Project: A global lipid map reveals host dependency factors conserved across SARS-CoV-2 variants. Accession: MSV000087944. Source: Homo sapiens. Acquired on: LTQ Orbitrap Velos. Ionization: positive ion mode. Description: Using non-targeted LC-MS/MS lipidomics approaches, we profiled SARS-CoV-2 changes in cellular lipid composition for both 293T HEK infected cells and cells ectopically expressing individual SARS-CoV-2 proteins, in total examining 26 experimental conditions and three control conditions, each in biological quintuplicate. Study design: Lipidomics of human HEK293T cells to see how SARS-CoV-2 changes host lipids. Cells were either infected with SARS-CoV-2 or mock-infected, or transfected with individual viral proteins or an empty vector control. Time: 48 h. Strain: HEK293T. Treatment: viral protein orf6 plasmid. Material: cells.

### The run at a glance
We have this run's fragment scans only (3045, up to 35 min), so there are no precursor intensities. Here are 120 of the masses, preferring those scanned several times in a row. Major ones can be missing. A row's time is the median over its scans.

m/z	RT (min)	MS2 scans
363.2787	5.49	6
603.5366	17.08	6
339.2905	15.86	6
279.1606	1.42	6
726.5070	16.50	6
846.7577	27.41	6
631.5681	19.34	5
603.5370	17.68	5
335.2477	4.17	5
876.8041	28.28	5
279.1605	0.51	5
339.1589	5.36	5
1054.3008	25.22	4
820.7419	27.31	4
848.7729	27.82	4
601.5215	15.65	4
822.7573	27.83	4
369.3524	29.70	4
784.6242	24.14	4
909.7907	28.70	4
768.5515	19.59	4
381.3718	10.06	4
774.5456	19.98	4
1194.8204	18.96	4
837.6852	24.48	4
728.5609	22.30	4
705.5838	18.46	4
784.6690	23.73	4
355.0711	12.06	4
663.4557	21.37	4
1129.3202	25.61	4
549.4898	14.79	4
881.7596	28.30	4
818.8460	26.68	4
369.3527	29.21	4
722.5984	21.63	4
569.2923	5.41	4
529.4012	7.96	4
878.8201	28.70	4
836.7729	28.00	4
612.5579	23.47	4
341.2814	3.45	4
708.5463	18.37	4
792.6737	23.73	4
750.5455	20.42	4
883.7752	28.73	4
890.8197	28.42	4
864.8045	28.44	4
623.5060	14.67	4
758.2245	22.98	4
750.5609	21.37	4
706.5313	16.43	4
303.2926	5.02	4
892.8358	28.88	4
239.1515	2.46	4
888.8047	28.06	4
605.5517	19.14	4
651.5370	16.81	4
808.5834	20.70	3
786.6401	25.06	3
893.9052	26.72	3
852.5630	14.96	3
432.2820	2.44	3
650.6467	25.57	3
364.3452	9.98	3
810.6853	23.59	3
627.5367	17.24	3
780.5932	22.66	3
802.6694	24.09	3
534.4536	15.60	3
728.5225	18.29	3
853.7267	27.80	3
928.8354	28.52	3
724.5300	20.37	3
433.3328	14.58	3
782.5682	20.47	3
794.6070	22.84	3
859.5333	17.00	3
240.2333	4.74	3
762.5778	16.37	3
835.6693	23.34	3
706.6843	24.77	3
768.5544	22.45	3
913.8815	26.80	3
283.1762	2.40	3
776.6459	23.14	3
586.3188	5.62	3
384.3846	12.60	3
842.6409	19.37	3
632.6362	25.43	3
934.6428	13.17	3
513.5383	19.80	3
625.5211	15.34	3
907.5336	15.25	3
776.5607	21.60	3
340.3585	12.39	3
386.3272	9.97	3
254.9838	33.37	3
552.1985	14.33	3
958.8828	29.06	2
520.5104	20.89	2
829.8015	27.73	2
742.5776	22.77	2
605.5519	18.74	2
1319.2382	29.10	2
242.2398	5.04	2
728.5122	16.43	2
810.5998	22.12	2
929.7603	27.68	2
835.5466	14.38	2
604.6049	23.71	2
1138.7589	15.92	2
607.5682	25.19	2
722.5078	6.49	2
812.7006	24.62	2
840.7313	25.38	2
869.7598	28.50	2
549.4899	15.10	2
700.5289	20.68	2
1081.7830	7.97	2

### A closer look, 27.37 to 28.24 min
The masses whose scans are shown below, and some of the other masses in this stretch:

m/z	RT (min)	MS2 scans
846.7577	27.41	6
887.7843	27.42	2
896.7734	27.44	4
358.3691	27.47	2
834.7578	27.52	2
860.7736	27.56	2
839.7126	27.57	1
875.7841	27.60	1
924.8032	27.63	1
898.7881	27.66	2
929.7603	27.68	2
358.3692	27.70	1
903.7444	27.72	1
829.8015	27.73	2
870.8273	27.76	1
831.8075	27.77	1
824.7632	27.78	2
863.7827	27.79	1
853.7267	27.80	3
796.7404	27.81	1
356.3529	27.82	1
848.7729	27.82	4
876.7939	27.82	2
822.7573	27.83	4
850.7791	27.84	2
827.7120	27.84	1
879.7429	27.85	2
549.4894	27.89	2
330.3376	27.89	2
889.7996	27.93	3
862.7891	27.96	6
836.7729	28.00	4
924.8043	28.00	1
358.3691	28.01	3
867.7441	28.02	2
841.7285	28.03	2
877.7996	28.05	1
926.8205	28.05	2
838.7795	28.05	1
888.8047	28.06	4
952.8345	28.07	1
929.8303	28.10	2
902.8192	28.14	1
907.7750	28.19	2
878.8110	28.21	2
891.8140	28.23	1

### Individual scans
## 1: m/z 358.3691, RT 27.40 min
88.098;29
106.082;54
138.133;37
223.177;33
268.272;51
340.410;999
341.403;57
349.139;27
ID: Best ion formula, uncertain: C22H48NO2+.

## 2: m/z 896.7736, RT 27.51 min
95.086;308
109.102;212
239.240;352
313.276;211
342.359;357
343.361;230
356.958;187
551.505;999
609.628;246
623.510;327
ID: Best ion formula, uncertain: C57H102NO6+.

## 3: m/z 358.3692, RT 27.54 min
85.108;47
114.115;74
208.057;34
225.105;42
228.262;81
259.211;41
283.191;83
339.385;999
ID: Best ion formula, uncertain: C22H48NO2+.

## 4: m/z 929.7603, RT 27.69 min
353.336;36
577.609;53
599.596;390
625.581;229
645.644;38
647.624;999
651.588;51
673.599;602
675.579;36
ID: Composition C59H102NaO6+; not identified further. A better scan would help confirm this.

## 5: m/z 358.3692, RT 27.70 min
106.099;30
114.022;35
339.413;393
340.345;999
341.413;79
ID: Composition C22H48NO2+; not identified further. A better scan would help confirm this. Much of the strong signal is not assigned to this ion.

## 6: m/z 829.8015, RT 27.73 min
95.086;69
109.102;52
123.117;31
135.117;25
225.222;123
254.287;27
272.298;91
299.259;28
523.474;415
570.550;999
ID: Fragments with one fitting formula: 109.102 C8H13+, 95.086 C7H11+.

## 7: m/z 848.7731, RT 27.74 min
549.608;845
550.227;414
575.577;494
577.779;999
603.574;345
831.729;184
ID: Best ion formula, uncertain: C53H102NO6+.

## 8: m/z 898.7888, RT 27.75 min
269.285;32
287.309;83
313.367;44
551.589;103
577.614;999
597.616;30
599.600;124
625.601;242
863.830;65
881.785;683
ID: Best ion formula, uncertain: C57H104NO6+.

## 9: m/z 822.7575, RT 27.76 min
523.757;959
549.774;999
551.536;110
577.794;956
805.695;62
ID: Best ion formula, uncertain: C51H100NO6+. A better scan would help confirm this. Much of the strong signal is not assigned to this ion.

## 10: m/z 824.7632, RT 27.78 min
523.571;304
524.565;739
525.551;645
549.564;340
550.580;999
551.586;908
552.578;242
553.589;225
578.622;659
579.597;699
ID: Best ion formula, uncertain: C51H100NO6+. What was isolated is the M+2 isotope of that ion.

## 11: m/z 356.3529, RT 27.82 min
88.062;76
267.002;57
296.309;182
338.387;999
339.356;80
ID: Best ion formula, uncertain: C22H46NO2+. Much of the strong signal is not assigned to this ion.

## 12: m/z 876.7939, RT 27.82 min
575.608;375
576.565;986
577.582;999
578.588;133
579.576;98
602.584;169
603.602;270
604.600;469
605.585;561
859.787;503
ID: Best ion formula, uncertain: C55H104NO6+. What was isolated is the M+2 isotope of that ion.

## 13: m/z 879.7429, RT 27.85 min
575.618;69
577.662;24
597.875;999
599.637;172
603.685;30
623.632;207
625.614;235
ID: Composition C55H100NaO6+; not identified further. A better scan would help confirm this.

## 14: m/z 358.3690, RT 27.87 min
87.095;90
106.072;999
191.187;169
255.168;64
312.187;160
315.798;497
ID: Best ion formula, uncertain: C22H48NO2+. Much of the strong signal is not assigned to this ion.

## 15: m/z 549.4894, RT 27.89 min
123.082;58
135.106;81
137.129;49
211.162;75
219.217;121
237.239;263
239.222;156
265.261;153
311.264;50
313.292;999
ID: Composition C35H65O4+; not identified further. A better scan would help confirm this. Much of the strong signal is not assigned to this ion.

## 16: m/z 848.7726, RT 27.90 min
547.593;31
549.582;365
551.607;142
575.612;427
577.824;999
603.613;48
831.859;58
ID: Best ion formula, uncertain: C53H102NO6+. Much of the strong signal is not assigned to this ion.

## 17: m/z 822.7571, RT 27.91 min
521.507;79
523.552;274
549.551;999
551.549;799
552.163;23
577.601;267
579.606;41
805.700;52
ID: Best ion formula, uncertain: C51H100NO6+. A better scan would help confirm this.

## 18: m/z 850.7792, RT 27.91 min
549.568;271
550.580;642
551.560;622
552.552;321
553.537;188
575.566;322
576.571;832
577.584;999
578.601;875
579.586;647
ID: Best ion formula, uncertain: C53H102NO6+. What was isolated is the M+2 isotope of that ion.

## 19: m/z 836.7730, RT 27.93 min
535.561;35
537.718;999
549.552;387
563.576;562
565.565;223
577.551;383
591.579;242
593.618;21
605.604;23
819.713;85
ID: Best ion formula, uncertain: C52H102NO6+.

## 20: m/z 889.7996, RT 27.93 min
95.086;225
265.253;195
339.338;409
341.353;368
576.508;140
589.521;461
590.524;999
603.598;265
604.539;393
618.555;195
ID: Best ion formula, uncertain: C55H105N2O6+. This ion alone may not settle the call. Estimated probability 0.71.
Peak assignments:
  589.521 C38H69O4+
  341.353 C21H45N2O+
  339.338 C21H43N2O+
  265.253 C18H33O+
  95.086 C7H11+

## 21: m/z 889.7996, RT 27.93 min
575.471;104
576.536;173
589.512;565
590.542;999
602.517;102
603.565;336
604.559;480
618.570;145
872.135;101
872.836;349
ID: Best ion formula, uncertain: C55H105N2O6+. This ion alone may not settle the call.

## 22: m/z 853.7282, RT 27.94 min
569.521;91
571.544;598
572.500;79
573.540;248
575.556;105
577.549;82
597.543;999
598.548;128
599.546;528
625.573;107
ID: Composition C53H98NaO6+; not identified further. A better scan would help confirm this.

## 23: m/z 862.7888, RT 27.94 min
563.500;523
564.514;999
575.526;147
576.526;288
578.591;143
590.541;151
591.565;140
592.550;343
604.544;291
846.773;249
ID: Likely formula C54H100O6 ([M+NH4]+, ion C54H104NO6+).

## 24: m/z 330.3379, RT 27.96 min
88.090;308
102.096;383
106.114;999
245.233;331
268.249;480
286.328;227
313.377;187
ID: Best ion formula, uncertain: C20H44NO2+. Much of the strong signal is not assigned to this ion.

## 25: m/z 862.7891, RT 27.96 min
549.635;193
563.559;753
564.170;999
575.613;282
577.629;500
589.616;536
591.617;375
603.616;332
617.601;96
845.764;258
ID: Best ion formula, uncertain: C54H104NO6+.

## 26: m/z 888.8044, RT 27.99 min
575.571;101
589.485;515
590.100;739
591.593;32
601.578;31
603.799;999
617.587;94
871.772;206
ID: Best ion formula, uncertain: C56H106NO6+.

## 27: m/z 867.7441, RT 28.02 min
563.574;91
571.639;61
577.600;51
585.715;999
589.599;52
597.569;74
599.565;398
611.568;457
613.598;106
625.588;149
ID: Comes out with scan 23, and together they fit one molecule, C54H100O6, as [M+NH4]+ there and [M+Na]+ here. The ion is then C54H100NaO6+.

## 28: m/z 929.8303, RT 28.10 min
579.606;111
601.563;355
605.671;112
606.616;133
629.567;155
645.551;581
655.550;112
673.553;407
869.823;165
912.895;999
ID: Best ion formula, uncertain: C58H109N2O6+. This ion alone may not settle the call.

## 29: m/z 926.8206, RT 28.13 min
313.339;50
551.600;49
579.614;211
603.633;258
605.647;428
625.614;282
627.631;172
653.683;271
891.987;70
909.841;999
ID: Best ion formula, uncertain: C59H108NO6+.

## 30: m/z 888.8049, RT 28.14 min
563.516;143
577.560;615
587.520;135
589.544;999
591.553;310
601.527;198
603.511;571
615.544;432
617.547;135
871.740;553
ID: Composition C56H106NO6+; not identified further.

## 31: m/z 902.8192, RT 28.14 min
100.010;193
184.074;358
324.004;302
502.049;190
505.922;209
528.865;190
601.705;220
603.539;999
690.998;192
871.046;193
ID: Level 3: TG 54:3 | C57H104O6 | [M+NH4]+.

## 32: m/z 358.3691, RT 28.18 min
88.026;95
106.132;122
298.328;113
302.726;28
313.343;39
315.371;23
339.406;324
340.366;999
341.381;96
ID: Best ion formula, uncertain: C22H48NO2+. Much of the strong signal is not assigned to this ion.

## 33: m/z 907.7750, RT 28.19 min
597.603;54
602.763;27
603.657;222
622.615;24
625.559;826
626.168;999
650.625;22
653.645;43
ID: Comes out with scan 31, and the two masses fit one molecule, C57H104O6, as [M+NH4]+ there and [M+Na]+ here. So this ion is probably C57H104NaO6+.

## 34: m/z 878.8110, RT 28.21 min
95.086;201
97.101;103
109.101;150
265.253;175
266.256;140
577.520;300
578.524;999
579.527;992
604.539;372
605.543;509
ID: Best ion formula, uncertain: C55H106NO6+. What was isolated is the M+2 isotope of that ion.

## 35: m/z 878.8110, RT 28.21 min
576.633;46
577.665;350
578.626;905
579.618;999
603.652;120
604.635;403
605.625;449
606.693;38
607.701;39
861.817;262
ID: Best ion formula, uncertain: C55H106NO6+. What was isolated is the M+2 isotope of that ion.

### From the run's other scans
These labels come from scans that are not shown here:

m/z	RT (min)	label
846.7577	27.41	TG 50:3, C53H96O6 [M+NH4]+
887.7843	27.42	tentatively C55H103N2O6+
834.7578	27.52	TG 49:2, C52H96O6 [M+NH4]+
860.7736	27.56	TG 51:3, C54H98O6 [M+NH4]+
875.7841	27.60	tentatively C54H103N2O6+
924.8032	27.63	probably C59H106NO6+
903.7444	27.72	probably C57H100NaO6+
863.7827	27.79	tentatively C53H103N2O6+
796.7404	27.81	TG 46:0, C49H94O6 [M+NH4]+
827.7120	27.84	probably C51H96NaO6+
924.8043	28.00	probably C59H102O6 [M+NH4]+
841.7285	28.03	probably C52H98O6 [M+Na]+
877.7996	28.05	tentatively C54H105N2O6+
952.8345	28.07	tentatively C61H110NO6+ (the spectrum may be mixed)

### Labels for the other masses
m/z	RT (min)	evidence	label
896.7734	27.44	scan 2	tentatively C57H102NO6+
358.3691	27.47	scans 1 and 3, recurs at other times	tentatively C22H48NO2+ (perhaps background, or a peak's tail)
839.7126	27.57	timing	probably [M+Na]+ of the molecule that gives 834.7578 (TG 49:2)
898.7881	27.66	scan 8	tentatively C57H104NO6+
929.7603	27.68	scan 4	probably C59H102NaO6+
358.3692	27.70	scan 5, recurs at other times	probably C22H48NO2+ (the spectrum may be mixed) (perhaps background, or a peak's tail)
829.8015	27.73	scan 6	unlabelled
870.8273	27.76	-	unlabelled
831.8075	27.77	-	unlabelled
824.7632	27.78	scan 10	perhaps an isotope peak of C51H100NO6+
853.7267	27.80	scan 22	probably C53H98NaO6+
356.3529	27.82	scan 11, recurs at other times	tentatively C22H46NO2+ (the spectrum may be mixed) (perhaps background, or a peak's tail)
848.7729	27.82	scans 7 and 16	tentatively C53H102NO6+
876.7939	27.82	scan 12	perhaps an isotope peak of C55H104NO6+
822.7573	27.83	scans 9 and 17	tentatively C51H100NO6+ (the spectrum may be mixed)
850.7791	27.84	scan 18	perhaps an isotope peak of C53H102NO6+
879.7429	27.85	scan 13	probably C55H100NaO6+
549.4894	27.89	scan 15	probably C35H65O4+ (the spectrum may be mixed)
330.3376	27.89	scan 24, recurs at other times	tentatively C20H44NO2+ (the spectrum may be mixed) (perhaps background, or a peak's tail)
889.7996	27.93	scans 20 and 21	tentatively C55H105N2O6+
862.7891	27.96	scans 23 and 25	probably C54H100O6 [M+NH4]+
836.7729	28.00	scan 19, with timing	probably [M+NH4]+ of the molecule that gives 841.7285 (C52H98O6)
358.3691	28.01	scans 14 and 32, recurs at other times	tentatively C22H48NO2+ (the spectrum may be mixed) (perhaps background, or a peak's tail)
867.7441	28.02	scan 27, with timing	probably [M+Na]+ of the molecule that gives 862.7891 (C54H100O6)
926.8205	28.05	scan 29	tentatively C59H108NO6+
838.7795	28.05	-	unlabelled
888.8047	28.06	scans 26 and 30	tentatively C56H106NO6+
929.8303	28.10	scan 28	tentatively C58H109N2O6+
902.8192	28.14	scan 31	TG 54:3, C57H104O6 [M+NH4]+
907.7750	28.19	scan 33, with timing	probably [M+Na]+ of the molecule that gives 902.8192 (TG 54:3)
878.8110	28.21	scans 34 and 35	perhaps an isotope peak of C55H106NO6+
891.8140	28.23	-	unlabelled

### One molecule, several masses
- At 27.52 min, 2 masses probably come from one molecule, TG 49:2 (C52H96O6): 834.7578 [M+NH4]+ and 839.7126 [M+Na]+.
- At 27.96 min, 2 masses probably come from one molecule, C54H100O6: 862.7891 [M+NH4]+ and 867.7441 [M+Na]+.
- At 28.03 min, 2 masses probably come from one molecule, C52H98O6: 841.7285 [M+Na]+ and 836.7729 [M+NH4]+.
- At 28.14 min, 2 masses probably come from one molecule, TG 54:3 (C57H104O6): 902.8192 [M+NH4]+ and 907.7750 [M+Na]+.